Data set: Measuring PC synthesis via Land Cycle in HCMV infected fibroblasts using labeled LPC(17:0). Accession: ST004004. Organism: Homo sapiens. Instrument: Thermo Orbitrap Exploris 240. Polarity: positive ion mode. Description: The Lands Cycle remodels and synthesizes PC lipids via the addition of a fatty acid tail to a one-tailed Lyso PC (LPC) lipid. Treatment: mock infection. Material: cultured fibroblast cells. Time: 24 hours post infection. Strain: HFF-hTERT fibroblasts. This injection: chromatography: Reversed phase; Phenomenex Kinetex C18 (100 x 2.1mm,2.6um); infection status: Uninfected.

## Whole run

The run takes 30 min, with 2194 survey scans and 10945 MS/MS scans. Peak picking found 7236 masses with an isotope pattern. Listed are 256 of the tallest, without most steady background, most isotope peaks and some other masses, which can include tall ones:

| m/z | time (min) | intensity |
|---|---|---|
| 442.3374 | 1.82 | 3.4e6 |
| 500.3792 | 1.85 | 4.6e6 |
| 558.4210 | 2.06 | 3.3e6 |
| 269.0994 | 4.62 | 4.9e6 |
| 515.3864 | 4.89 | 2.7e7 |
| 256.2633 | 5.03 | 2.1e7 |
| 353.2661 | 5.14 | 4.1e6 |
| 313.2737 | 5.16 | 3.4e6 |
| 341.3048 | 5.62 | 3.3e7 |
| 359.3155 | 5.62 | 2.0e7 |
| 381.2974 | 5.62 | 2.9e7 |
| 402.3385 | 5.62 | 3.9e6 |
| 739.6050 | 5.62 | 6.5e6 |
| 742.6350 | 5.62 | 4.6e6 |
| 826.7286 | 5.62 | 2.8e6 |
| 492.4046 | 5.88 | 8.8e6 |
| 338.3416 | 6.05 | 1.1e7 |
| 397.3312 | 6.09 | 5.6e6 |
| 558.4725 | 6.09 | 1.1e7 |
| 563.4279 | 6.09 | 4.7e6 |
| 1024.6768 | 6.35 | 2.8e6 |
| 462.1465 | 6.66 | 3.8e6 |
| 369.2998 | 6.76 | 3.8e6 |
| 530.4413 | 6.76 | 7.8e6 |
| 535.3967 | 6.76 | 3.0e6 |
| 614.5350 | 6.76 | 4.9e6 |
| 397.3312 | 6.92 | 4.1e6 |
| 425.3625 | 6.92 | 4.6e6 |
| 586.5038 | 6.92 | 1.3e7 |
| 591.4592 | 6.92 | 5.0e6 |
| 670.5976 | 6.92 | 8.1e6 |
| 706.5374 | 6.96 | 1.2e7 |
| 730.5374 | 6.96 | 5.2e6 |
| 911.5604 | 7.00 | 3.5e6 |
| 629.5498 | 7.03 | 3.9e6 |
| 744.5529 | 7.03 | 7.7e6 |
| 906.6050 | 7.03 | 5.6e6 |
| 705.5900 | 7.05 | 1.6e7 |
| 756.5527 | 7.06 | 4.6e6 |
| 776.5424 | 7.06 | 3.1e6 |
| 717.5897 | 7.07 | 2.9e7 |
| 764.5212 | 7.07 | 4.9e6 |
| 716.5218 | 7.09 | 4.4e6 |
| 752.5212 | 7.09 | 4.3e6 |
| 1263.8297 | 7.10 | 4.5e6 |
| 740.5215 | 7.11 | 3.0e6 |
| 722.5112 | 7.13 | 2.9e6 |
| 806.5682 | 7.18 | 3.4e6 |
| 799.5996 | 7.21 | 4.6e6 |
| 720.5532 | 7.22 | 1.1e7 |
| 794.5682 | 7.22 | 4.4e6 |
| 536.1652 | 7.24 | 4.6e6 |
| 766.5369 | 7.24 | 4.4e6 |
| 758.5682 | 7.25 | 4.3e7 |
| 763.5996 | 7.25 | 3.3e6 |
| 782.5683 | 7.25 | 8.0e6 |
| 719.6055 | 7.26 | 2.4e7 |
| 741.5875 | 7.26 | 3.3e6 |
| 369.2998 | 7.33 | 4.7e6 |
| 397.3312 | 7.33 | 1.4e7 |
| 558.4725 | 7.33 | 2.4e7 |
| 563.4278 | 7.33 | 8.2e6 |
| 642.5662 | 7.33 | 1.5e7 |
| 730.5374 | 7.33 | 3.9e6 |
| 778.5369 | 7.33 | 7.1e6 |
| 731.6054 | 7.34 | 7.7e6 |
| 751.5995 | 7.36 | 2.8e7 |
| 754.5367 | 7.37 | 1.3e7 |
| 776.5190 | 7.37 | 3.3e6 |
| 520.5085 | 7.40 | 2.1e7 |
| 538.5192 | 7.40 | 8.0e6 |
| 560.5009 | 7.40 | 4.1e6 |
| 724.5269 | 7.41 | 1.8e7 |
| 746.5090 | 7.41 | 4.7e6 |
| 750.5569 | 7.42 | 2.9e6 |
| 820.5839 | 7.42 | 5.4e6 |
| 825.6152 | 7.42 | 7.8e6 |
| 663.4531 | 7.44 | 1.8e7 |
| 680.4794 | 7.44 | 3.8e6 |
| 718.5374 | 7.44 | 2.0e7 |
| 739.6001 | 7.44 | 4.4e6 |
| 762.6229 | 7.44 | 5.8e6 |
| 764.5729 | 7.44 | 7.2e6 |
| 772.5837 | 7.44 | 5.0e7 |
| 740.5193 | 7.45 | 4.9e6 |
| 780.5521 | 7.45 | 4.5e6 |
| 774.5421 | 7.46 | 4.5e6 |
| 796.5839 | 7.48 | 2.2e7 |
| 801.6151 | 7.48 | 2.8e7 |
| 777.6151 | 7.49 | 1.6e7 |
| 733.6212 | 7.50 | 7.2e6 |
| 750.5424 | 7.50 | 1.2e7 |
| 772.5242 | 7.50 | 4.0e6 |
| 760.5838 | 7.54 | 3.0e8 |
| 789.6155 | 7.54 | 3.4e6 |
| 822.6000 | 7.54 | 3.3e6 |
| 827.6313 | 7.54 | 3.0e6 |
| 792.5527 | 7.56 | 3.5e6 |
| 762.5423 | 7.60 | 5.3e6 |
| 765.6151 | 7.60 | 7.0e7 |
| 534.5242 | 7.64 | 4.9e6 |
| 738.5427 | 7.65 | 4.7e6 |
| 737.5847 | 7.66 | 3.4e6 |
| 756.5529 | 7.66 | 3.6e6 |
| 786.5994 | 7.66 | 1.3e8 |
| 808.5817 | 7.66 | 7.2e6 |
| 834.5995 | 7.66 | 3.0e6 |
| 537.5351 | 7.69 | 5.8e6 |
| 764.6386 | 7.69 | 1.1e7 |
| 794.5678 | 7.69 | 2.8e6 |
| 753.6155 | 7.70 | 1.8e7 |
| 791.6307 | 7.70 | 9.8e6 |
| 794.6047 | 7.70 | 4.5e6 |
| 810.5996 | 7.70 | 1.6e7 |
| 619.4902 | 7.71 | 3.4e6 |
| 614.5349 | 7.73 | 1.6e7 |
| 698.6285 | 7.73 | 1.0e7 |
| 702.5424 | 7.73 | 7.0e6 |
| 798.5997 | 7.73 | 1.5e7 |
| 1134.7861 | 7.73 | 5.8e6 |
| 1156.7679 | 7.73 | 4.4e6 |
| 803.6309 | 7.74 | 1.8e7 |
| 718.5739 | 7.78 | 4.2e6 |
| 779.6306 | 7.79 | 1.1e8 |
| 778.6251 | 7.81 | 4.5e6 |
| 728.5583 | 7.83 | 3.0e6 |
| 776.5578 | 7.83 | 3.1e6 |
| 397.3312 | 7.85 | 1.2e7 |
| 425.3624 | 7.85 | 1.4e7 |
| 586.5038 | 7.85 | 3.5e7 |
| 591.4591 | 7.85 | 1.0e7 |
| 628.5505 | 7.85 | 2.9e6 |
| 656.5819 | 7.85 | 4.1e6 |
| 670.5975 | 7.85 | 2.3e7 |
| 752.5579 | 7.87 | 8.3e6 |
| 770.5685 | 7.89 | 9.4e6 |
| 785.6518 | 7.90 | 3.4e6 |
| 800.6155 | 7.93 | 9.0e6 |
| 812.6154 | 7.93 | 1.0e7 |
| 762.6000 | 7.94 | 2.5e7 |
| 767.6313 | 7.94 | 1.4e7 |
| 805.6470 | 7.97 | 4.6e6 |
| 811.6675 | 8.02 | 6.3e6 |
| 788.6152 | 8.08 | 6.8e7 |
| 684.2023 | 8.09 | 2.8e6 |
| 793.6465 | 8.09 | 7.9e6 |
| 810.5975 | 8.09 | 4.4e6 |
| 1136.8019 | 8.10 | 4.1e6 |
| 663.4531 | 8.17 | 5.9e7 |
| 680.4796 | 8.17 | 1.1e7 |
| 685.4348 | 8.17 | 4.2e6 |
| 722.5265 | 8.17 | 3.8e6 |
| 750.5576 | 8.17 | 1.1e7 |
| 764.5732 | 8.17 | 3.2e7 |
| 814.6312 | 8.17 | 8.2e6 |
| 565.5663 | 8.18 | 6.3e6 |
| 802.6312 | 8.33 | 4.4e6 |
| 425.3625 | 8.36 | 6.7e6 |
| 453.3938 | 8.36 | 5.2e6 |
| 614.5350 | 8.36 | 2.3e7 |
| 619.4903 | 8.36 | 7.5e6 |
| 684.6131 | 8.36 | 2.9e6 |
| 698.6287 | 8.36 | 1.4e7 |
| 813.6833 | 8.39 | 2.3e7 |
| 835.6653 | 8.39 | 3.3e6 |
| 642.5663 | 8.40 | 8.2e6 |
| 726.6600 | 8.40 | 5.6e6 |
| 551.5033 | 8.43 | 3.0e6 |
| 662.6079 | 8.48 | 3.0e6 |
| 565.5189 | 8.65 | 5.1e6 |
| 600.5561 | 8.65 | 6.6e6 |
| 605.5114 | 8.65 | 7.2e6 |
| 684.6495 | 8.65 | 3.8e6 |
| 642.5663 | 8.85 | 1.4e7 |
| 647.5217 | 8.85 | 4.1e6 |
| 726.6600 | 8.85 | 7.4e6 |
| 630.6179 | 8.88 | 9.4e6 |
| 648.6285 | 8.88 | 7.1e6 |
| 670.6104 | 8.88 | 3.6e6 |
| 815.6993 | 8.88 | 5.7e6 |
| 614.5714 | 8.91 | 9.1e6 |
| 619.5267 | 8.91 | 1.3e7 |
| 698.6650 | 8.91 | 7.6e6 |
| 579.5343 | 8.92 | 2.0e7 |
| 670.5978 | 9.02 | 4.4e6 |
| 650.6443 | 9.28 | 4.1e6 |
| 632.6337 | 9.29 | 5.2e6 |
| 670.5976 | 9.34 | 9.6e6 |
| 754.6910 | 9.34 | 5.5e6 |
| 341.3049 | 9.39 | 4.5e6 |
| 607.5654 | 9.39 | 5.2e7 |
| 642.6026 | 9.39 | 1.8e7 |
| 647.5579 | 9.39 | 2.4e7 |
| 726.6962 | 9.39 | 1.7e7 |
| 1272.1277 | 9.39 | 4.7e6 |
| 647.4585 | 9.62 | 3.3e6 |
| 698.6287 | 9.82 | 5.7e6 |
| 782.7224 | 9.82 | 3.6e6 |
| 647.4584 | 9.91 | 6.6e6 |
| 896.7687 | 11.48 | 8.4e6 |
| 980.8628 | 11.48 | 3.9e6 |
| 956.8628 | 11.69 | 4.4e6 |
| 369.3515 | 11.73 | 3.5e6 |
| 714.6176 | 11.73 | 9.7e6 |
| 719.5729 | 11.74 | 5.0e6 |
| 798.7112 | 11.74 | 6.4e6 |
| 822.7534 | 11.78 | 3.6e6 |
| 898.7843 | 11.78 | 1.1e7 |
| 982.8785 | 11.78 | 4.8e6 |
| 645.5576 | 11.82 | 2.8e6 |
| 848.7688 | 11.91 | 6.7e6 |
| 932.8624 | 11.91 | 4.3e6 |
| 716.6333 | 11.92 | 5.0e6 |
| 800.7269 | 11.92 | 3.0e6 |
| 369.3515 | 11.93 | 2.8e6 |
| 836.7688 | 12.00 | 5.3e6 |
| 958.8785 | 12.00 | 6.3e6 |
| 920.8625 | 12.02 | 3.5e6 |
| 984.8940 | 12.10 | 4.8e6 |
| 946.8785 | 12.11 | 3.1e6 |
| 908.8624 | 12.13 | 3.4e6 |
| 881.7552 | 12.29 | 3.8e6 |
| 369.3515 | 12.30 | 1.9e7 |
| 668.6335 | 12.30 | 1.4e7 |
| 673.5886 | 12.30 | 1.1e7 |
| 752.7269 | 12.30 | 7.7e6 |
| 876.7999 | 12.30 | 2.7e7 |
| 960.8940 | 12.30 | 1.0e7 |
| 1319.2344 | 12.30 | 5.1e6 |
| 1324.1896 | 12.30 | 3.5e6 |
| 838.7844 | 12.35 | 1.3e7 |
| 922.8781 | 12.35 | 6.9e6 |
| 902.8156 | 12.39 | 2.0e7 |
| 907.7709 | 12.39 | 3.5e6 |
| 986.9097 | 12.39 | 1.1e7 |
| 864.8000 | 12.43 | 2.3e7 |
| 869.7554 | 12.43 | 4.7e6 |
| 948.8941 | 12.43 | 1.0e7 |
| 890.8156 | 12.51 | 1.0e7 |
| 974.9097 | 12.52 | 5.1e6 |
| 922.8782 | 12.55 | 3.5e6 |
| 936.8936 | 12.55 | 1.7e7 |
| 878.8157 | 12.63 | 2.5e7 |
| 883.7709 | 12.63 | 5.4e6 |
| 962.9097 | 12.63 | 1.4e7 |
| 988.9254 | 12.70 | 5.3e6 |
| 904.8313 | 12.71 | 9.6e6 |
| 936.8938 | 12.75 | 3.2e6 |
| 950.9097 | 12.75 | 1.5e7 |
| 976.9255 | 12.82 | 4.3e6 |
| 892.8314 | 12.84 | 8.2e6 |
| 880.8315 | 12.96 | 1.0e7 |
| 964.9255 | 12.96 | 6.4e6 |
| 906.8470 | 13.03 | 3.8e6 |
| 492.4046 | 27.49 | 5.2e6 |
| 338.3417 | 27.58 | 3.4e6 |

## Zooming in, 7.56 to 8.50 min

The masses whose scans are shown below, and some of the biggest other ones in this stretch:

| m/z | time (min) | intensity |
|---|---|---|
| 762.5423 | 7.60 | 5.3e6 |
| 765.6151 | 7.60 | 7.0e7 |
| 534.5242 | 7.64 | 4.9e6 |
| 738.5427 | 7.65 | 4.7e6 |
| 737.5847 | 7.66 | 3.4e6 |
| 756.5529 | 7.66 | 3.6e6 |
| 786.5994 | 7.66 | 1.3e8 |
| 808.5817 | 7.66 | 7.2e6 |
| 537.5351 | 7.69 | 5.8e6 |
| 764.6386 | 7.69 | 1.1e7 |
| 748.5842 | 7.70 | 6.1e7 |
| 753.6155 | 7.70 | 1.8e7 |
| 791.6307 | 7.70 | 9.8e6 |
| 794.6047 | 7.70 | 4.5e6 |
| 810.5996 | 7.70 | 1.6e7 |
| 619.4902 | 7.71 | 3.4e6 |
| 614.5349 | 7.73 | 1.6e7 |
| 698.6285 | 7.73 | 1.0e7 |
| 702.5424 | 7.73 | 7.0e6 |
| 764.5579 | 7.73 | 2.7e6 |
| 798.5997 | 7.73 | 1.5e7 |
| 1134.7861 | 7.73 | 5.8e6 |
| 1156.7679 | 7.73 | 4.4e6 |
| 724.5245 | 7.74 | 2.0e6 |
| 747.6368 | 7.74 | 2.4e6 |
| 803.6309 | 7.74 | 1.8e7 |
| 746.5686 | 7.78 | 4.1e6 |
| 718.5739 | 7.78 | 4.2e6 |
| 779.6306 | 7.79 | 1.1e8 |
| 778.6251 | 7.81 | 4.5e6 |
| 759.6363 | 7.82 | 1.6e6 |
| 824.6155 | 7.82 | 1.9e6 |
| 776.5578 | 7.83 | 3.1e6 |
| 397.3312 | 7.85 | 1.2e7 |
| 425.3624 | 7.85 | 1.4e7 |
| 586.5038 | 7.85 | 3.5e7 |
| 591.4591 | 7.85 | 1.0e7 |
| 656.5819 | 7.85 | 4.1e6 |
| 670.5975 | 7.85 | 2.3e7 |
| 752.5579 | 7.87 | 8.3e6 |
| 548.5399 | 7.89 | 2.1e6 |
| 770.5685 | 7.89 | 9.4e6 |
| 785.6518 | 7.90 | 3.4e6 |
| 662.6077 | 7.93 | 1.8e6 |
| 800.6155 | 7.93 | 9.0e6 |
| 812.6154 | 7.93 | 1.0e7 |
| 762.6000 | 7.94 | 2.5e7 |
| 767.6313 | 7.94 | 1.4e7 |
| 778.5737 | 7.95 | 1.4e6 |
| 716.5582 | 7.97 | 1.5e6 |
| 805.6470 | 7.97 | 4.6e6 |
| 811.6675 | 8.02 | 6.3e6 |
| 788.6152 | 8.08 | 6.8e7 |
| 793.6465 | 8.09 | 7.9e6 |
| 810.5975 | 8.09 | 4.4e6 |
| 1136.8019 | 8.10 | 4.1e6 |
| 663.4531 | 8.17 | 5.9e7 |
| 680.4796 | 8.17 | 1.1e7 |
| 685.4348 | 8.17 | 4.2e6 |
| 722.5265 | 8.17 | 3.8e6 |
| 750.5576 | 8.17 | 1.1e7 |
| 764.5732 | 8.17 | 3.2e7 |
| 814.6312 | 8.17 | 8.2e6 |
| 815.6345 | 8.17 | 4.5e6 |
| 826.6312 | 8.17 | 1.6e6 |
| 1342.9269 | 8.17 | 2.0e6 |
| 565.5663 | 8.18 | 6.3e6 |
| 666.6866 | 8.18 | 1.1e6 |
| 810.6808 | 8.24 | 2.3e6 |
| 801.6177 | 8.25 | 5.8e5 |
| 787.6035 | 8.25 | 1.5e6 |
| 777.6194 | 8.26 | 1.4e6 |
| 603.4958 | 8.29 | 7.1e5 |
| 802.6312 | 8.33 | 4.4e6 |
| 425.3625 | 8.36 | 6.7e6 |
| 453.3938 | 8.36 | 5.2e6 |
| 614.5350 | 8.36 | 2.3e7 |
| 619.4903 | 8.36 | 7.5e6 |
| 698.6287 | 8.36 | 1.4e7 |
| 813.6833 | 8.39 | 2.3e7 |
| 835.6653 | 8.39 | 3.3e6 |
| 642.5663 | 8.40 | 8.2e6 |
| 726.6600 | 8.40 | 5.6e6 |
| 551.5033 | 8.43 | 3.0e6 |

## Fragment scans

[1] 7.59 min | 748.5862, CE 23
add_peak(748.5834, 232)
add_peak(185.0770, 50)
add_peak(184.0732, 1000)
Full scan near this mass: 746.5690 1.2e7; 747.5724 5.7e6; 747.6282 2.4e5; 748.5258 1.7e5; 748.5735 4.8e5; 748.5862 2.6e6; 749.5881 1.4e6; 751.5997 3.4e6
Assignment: Fragments are those of a phosphatidylcholine. Mass fits PC 33:0, C41H82NO8P, as [M+H]+.
Annotated peaks: 184.0732 C5H15NO4P+ | 748.5834 C41H83NO8P+ precursor

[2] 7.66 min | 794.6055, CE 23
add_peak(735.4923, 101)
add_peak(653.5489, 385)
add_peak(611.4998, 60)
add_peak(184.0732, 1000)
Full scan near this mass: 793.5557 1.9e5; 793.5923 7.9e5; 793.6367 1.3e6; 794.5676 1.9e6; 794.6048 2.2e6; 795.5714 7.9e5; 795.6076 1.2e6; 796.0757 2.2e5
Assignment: Lipid: PC O-38:5 (C46H84NO7P, [M+H]+). Only the total of carbons and double bonds is known.
Annotated peaks: 184.0732 C5H15NO4P+ | 611.4998 C33H72O7P+ loss of C13H13N

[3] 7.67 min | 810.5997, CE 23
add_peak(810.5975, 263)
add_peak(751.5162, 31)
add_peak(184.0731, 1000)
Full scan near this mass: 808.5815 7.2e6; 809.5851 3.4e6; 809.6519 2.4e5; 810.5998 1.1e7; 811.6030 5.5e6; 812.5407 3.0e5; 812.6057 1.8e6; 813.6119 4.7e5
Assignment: Lipid PC 38:4 (C46H84NO8P, [M+H]+); chains and positions are not fixed.
Annotated peaks: 184.0731 C5H15NO4P+ | 810.5975 C46H85NO8P+ precursor

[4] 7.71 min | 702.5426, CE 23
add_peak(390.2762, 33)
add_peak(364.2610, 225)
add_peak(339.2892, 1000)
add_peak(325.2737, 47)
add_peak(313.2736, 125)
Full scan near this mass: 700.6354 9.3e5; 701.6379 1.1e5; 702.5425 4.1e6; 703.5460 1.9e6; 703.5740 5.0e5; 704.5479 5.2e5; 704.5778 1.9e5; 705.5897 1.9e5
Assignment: Ion C39H77NO7P+, likely [M+H]+ of C39H76NO7P; structure open.
Annotated peaks: 313.2736 C19H37O3+ | 325.2737 C20H37O3+ | 339.2892 C21H39O3+ | 364.2610 C18H39NO4P+

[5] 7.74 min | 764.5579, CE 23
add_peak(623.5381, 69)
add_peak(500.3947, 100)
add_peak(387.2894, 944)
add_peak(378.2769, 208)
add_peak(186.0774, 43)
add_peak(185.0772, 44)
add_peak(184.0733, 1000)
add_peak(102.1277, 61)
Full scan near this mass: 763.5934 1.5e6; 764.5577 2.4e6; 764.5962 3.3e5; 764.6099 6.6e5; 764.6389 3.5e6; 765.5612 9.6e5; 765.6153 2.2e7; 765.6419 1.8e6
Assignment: Ion formula C44H79NO7P+; adduct and structure open. Likely class: Glycerophospholipids.
Annotated peaks: 102.1277 C6H16N+ | 184.0733 C5H15NO4P+ | 378.2769 C19H41NO4P+ | 387.2894 C25H39O3+

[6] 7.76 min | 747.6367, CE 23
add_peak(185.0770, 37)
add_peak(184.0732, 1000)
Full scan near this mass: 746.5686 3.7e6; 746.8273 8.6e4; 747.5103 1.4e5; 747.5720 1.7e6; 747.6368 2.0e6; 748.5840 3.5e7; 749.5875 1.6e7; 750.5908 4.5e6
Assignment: Ion C42H88N2O6P+, likely [M+H]+ of C42H87N2O6P; structure open. Likely class: Sphingolipids.
Annotated peaks: 184.0732 C5H15NO4P+

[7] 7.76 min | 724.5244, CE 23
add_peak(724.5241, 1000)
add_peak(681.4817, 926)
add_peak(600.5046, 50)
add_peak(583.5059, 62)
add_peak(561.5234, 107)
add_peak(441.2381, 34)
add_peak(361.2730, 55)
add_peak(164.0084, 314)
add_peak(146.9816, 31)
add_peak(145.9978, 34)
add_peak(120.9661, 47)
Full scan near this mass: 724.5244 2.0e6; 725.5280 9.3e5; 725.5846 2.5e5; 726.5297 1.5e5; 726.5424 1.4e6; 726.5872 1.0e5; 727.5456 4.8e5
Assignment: Appears at about the same time as scan 4, and the two masses fit one molecule, C39H76NO7P, as [M+H]+ there and [M+Na]+ here. That would make the ion C39H76NNaO7P+.
Annotated peaks: 164.0084 C2H8NNaO4P+ | 361.2730 C23H37O3+ | 561.5234 C37H69O3+ loss of C2H7NNaO4P | 583.5059 C37H68NaO3+ loss of C2H8NO4P | 681.4817 C37H71NaO7P+ loss of C2H5N | 724.5241 C39H76NNaO7P+ precursor

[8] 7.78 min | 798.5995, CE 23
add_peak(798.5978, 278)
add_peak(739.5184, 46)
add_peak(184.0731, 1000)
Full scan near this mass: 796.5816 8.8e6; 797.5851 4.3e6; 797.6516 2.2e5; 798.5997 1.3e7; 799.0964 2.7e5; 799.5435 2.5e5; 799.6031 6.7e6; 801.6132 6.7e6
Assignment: Ion C45H85NO8P+, likely [M+H]+ of C45H84NO8P; structure open. Likely class: Glycerophospholipids.
Annotated peaks: 184.0731 C5H15NO4P+ | 798.5978 C45H85NO8P+ precursor

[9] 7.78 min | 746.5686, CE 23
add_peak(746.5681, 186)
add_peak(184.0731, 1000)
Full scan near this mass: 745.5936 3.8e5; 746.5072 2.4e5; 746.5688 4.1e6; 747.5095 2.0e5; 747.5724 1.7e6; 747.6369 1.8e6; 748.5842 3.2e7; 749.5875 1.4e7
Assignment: Lipid PC 33:1 (C41H80NO8P, [M+H]+); chains and positions are not fixed.
Annotated peaks: 184.0731 C5H15NO4P+ | 746.5681 C41H81NO8P+ precursor

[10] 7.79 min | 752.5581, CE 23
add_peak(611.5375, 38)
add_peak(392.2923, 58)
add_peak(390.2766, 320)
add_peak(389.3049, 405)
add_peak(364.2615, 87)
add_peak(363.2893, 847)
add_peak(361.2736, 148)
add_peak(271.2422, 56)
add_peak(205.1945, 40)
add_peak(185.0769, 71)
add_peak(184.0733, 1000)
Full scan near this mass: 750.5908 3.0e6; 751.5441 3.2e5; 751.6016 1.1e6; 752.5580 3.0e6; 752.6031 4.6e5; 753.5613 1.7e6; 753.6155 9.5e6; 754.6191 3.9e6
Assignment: Ion formula C43H79NO7P+; adduct and structure open. Likely class: Glycerophospholipids.
Annotated peaks: 184.0733 C5H15NO4P+ | 271.2422 C20H31+ | 361.2736 C23H37O3+ | 363.2893 C23H39O3+ | 364.2615 C18H39NO4P+ | 389.3049 C25H41O3+ | 390.2766 C20H41NO4P+ | 392.2923 C20H43NO4P+

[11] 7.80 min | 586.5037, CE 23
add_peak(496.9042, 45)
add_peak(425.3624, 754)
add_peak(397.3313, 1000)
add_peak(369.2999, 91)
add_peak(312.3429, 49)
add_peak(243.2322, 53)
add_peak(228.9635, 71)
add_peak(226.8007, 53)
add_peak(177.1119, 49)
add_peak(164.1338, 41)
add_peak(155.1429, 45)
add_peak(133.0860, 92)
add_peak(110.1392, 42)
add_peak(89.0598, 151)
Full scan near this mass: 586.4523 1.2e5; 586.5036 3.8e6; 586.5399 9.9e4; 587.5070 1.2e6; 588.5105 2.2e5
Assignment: Tentative composition C34H68NO6+.
Annotated peaks: 155.1429 C10H19O+ | 243.2322 C15H31O2+ | 369.2999 C22H41O4+ | 397.3313 C24H45O4+ loss of C10H23NO2 | 425.3624 C26H49O4+ loss of C8H19NO2

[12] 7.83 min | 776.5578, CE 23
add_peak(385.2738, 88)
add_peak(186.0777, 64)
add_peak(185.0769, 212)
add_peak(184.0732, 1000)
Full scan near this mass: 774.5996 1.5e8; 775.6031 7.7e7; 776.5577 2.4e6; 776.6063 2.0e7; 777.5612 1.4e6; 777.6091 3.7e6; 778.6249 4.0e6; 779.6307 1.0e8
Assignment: Tentative composition C45H79NO7P+.
Annotated peaks: 184.0732 C5H15NO4P+ | 385.2738 C25H37O3+

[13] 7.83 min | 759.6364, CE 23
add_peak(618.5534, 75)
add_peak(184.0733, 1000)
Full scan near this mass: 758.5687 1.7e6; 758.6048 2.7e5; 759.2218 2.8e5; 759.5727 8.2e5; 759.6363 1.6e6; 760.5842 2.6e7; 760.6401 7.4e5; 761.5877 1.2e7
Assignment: Lipid SM 38:1;O2 (C43H87N2O6P, [M+H]+); chains and positions are not fixed.
Annotated peaks: 184.0733 C5H15NO4P+

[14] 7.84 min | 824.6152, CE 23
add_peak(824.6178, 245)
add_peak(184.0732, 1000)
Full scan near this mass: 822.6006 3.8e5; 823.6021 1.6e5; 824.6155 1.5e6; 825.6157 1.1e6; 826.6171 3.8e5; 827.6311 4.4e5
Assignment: Ion formula C47H87NO8P+; adduct and structure open. Likely class: Glycerophospholipids.
Annotated peaks: 184.0732 C5H15NO4P+ | 824.6178 C47H87NO8P+ precursor

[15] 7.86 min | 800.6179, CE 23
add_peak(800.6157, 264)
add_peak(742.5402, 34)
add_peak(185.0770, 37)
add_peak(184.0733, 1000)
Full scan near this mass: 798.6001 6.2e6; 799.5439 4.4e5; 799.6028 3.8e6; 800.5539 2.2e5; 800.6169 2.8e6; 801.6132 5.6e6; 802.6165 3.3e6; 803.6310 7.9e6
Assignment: Ion formula C45H87NO8P+; adduct and structure open. Likely class: Glycerophospholipids.
Annotated peaks: 184.0733 C5H15NO4P+ | 800.6157 C45H87NO8P+ precursor

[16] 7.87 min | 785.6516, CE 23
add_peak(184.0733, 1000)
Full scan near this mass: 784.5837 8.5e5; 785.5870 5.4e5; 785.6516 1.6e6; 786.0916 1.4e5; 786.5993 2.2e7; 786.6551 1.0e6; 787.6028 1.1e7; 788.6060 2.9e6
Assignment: Lipid SM 40:2;O2 (C45H89N2O6P, [M+H]+); chains and positions are not fixed.
Annotated peaks: 184.0733 C5H15NO4P+

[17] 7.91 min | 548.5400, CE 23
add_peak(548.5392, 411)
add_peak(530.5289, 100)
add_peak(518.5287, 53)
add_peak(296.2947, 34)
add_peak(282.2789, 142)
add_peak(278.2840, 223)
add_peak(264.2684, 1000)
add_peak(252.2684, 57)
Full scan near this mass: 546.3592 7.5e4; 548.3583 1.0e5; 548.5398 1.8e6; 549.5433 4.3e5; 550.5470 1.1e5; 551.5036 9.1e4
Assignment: Level 3: Cer 18:1;O2/18:0 | C36H71NO3 | [M+H-H2O]+.
Annotated peaks: 252.2684 C17H34N+ | 264.2684 C18H34N+ | 278.2840 C19H36N+ | 282.2789 C18H36NO+ | 518.5287 C35H68NO+ loss of CH2O | 530.5289 C36H68NO+ loss of H2O | 548.5392 C36H70NO2+ precursor

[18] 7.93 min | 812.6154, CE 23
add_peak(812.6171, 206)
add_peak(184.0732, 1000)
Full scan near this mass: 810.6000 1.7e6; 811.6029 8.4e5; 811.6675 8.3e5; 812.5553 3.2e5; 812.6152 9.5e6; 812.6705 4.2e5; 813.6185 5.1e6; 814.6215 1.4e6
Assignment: Ion C46H87NO8P+, likely [M+H]+ of C46H86NO8P; structure open. Likely class: Glycerophospholipids.
Annotated peaks: 184.0732 C5H15NO4P+ | 812.6171 C46H87NO8P+ precursor

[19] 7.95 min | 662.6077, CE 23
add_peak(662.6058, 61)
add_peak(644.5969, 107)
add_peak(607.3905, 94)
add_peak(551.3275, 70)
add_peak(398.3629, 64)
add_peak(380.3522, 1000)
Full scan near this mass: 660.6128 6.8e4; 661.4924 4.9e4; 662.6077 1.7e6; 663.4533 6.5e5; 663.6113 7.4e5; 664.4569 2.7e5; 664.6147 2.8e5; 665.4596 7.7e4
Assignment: Ion formula C42H80NO4+; adduct and structure open. Likely class: Fatty Acyls.
Annotated peaks: 380.3522 C24H46NO2+ | 398.3629 C24H48NO3+ | 644.5969 C42H78NO3+ loss of H2O | 662.6058 C42H80NO4+ precursor

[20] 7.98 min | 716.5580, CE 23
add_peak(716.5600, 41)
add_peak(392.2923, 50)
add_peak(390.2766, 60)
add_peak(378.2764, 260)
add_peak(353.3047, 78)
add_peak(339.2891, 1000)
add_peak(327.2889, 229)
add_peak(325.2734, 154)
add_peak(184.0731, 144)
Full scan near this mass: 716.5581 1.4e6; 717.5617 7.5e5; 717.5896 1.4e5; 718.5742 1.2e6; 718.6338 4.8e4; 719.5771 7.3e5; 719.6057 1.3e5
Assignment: Ion formula C40H79NO7P+; adduct and structure open. Likely class: Glycerophospholipids.
Annotated peaks: 184.0731 C5H15NO4P+ | 325.2734 C20H37O3+ | 327.2889 C20H39O3+ | 339.2891 C21H39O3+ | 353.3047 C22H41O3+ | 378.2764 C19H41NO4P+ | 390.2766 C20H41NO4P+ | 392.2923 C20H43NO4P+ | 716.5600 C40H79NO7P+ precursor

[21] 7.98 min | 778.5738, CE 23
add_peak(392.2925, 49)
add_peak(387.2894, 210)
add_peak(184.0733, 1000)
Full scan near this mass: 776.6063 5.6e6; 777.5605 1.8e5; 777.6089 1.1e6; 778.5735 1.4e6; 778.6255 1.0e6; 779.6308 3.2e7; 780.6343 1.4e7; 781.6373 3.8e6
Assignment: Ion formula C45H81NO7P+; adduct and structure open. Likely class: Glycerophospholipids.
Annotated peaks: 184.0733 C5H15NO4P+ | 387.2894 C25H39O3+ | 392.2925 C20H43NO4P+

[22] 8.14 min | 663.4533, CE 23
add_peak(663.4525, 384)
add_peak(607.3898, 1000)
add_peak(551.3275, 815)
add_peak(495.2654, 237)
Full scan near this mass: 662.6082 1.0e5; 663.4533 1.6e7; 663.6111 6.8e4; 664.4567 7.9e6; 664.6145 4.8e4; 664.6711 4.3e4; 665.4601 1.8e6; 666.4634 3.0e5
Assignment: [M+H]+ of C42H63O4P, probably Tris(2,4-di-tert-butylphenyl)phosphate, CC(C)(C)c1ccc(OP(=O)(Oc2ccc(C(C)(C)C)cc2C(C)(C)C)Oc2ccc(C(C)(C)C)cc2C(C)(C)C)c(C(C)(C)C)c1. Likely class: Organic phosphoric acids and derivatives.
Possible structures for C42H63O4P [M+H]+ (probability): 0.78 Tris(2,4-di-tert-butylphenyl)phosphate, CC(C)(C)c1ccc(OP(=O)(Oc2ccc(C(C)(C)C)cc2C(C)(C)C)Oc2ccc(C(C)(C)C)cc2C(C)(C)C)c(C(C)(C)C)c1 | 0.22 not listed
Annotated peaks: 495.2654 C30H40O4P+ loss of C12H24 | 551.3275 C34H48O4P+ loss of C8H16 | 607.3898 C38H56O4P+ loss of C4H8 | 663.4525 C42H64O4P+ precursor

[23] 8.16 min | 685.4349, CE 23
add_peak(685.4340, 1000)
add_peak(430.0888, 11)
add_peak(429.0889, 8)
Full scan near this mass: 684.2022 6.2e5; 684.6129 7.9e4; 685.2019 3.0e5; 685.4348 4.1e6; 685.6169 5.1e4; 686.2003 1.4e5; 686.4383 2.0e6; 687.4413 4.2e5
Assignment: Elutes with scan 22, and together they fit one molecule, C42H63O4P, as [M+H]+ there and [M+Na]+ here. The ion is then C42H63NaO4P+.

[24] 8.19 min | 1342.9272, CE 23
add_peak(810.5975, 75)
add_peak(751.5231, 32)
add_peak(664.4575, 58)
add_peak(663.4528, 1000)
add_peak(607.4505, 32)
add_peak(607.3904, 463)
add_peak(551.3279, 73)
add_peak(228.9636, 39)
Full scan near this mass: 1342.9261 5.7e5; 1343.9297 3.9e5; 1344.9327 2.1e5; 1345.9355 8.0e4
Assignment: Elutes with scan 22, and together they fit one molecule, C42H63O4P, as [M+H]+ there and [2M+NH4]+ here. That would make the ion C84H130NO8P2+.

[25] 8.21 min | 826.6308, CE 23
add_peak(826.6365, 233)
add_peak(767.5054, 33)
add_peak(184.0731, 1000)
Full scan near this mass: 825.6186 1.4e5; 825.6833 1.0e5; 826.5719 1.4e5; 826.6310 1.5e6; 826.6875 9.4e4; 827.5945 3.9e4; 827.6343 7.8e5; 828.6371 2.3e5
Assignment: Tentative composition C47H89NO8P+.
Annotated peaks: 184.0731 C5H15NO4P+ | 826.6365 C47H89NO8P+ precursor

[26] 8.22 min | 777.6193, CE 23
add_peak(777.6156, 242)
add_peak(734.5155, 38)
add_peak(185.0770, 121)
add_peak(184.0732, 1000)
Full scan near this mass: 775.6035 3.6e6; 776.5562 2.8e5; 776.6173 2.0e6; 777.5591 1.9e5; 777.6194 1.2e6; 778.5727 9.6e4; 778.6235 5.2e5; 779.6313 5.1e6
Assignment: Likely the lipid PC 35:0 (C43H86NO8P, [M+H]+). What was isolated is the M+1 isotope of that ion.

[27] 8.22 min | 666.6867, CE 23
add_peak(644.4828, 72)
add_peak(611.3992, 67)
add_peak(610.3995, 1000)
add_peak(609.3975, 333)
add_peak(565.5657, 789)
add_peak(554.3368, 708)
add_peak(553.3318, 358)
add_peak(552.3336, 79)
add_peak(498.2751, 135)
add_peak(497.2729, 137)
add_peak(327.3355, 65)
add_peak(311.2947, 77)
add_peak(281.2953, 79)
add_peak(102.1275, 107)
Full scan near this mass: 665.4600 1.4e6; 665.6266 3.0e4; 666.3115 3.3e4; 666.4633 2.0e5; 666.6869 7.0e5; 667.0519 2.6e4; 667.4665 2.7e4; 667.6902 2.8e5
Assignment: No formula scored well. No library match.

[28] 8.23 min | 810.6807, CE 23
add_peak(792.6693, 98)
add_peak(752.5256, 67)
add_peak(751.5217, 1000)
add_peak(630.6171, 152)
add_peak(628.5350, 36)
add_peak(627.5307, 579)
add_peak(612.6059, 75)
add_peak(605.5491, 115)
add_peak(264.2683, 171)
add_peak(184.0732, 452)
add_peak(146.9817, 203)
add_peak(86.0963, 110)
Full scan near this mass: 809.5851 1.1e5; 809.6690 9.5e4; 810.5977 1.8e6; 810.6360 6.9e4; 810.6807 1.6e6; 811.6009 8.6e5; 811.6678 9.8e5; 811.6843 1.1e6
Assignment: No formula scored well. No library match. The spectrum may be mixed.

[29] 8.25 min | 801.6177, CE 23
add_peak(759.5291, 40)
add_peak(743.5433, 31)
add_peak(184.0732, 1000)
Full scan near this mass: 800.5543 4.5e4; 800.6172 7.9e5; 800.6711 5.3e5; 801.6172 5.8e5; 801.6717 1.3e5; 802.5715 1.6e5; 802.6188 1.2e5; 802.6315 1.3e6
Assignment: Tentative composition C45H87NO8P+.

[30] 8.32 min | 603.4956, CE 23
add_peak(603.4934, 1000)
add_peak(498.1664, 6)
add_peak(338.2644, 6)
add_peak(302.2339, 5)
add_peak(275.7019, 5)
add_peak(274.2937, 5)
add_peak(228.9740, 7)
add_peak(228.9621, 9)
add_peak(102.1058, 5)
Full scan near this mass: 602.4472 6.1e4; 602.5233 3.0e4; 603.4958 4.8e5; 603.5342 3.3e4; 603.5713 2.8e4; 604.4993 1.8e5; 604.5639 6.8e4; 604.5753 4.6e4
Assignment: Ion formula C36H68NaO5+; adduct and structure open. Another ion of the same compound would help confirm this.

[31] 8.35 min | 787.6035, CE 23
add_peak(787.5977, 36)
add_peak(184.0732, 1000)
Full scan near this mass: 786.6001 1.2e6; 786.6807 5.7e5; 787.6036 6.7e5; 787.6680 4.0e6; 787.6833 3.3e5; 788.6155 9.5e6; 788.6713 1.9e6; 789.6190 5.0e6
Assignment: Ion formula C44H85NO8P+; adduct and structure open. What was isolated is the M+1 isotope of that ion. The spectrum may be mixed.

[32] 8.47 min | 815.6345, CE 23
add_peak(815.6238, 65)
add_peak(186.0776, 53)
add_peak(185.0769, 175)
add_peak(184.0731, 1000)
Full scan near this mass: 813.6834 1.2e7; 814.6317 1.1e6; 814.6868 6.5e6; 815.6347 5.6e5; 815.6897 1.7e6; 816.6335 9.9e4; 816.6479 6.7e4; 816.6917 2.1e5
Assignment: Likely the lipid PC 38:2 (C46H88NO8P, [M+H]+). What was isolated is the M+1 isotope of that ion. The spectrum may be mixed.

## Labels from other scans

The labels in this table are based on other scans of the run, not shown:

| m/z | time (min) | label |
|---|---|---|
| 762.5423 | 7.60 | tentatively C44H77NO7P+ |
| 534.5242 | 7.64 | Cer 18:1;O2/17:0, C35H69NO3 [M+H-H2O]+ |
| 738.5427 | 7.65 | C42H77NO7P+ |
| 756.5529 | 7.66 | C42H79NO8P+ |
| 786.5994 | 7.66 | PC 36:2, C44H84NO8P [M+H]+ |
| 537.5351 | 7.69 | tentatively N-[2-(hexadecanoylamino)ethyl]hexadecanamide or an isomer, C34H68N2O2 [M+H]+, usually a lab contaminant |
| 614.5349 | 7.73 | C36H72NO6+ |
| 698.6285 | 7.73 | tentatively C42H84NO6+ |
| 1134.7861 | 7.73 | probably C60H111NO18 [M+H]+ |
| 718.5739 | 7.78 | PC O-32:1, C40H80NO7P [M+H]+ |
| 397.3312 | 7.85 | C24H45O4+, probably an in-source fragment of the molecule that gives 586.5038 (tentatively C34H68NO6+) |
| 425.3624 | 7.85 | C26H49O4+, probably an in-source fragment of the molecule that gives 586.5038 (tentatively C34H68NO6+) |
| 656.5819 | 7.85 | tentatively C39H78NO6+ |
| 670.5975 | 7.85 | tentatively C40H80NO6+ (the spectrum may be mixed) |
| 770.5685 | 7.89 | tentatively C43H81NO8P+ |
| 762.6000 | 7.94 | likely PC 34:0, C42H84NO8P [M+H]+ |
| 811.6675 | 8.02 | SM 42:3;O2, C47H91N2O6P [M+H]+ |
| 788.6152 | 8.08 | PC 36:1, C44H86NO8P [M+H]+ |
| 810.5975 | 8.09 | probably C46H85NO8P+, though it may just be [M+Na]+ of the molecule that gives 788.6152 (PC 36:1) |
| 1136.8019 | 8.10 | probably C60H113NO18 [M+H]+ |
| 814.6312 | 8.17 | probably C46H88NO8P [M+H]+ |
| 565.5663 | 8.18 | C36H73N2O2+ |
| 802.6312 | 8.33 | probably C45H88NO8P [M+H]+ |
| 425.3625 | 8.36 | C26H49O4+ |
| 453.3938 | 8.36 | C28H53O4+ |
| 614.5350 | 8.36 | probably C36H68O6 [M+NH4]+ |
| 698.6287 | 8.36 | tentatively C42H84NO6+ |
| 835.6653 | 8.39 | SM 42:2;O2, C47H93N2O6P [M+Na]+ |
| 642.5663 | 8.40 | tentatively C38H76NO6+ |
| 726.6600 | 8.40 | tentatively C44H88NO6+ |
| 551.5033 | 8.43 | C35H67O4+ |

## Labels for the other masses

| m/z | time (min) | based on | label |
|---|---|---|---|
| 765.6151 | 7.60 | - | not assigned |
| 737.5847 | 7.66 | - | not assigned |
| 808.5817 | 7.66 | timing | probably [M+Na]+ of the molecule that gives 786.5994 (PC 36:2) |
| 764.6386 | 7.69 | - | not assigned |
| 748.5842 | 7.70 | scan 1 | PC 33:0, C41H82NO8P [M+H]+ |
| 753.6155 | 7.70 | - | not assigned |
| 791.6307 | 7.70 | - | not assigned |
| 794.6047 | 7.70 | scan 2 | PC O-38:5, C46H84NO7P [M+H]+ |
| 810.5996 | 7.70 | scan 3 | PC 38:4, C46H84NO8P [M+H]+ |
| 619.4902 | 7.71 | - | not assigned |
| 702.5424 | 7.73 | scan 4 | probably C39H76NO7P [M+H]+ |
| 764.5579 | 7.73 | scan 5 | C44H79NO7P+ |
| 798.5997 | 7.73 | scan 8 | probably C45H84NO8P [M+H]+ |
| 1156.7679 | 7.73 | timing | probably [M+Na]+ of the molecule that gives 1134.7861 (C60H111NO18) |
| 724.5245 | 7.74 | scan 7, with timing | probably [M+Na]+ of the molecule that gives 702.5424 (C39H76NO7P) |
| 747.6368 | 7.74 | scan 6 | probably C42H87N2O6P [M+H]+ |
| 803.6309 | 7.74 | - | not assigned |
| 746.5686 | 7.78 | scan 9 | PC 33:1, C41H80NO8P [M+H]+ |
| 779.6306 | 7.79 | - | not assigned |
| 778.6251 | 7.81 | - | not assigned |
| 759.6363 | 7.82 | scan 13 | SM 38:1;O2, C43H87N2O6P [M+H]+ |
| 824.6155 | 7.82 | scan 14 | C47H87NO8P+ |
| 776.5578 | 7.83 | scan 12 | tentatively C45H79NO7P+ |
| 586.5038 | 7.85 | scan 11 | tentatively C34H68NO6+ |
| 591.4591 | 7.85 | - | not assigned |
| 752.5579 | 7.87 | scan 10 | C43H79NO7P+ |
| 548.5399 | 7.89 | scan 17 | Cer 18:1;O2/18:0, C36H71NO3 [M+H-H2O]+ |
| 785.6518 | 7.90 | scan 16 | SM 40:2;O2, C45H89N2O6P [M+H]+ |
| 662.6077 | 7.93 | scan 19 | C42H80NO4+ |
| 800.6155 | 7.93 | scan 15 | C45H87NO8P+ |
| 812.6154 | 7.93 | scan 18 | probably C46H86NO8P [M+H]+ |
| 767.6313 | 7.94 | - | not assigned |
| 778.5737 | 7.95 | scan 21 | C45H81NO7P+ |
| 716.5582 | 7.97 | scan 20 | C40H79NO7P+ |
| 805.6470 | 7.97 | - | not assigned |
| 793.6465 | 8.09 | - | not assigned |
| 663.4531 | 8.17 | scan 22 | likely Tris(2,4-di-tert-butylphenyl)phosphate, C42H63O4P [M+H]+, usually a lab contaminant |
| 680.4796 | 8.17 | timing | probably [M+NH4]+ of the molecule that gives 663.4531 (likely Tris(2,4-di-tert-butylphenyl)phosphate), usually a lab contaminant |
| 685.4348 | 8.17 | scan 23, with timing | probably [M+Na]+ of the molecule that gives 663.4531 (likely Tris(2,4-di-tert-butylphenyl)phosphate), usually a lab contaminant |
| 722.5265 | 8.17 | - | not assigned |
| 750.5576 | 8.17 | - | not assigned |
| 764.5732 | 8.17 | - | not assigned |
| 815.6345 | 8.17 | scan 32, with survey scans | probably an isotope peak of 814.6312 |
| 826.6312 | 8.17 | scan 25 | tentatively C47H89NO8P+ |
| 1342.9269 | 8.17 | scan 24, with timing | probably [2M+NH4]+ of the molecule that gives 663.4531 (likely Tris(2,4-di-tert-butylphenyl)phosphate), usually a lab contaminant |
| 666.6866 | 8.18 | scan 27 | not assigned |
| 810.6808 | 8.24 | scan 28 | not assigned |
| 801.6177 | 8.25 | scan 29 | perhaps an isotope peak of C45H87NO8P+ |
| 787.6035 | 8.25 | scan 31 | perhaps an isotope peak of C44H85NO8P+ |
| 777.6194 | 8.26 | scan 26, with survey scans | probably an isotope peak of 776.6169 |
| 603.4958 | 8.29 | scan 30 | probably C36H68NaO5+ |
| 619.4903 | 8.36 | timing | probably [M+Na]+ of the molecule that gives 614.5350 (C36H68O6) |
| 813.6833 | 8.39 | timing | probably [M+H]+ of the molecule that gives 835.6653 (SM 42:2;O2) |

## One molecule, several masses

- At 7.66 min, 2 masses probably come from one molecule, PC 36:2 (C44H84NO8P): 786.5994 [M+H]+ and 808.5817 [M+Na]+.
- At 7.73 min, 2 masses probably come from one molecule, C39H76NO7P: 702.5424 [M+H]+ and 724.5245 [M+Na]+.
- At 7.73 min, 2 masses probably come from one molecule, C60H111NO18: 1134.7861 [M+H]+ and 1156.7679 [M+Na]+.
- At 8.17 min, 4 masses probably come from one molecule, likely Tris(2,4-di-tert-butylphenyl)phosphate (C42H63O4P), usually a lab contaminant: 663.4531 [M+H]+, 685.4348 [M+Na]+, 680.4796 [M+NH4]+ and 1342.9269 [2M+NH4]+.
- At 8.36 min, 2 masses probably come from one molecule, C36H68O6: 614.5350 [M+NH4]+ and 619.4903 [M+Na]+.
- At 8.39 min, 2 masses probably come from one molecule, SM 42:2;O2 (C47H93N2O6P): 835.6653 [M+Na]+ and 813.6833 [M+H]+.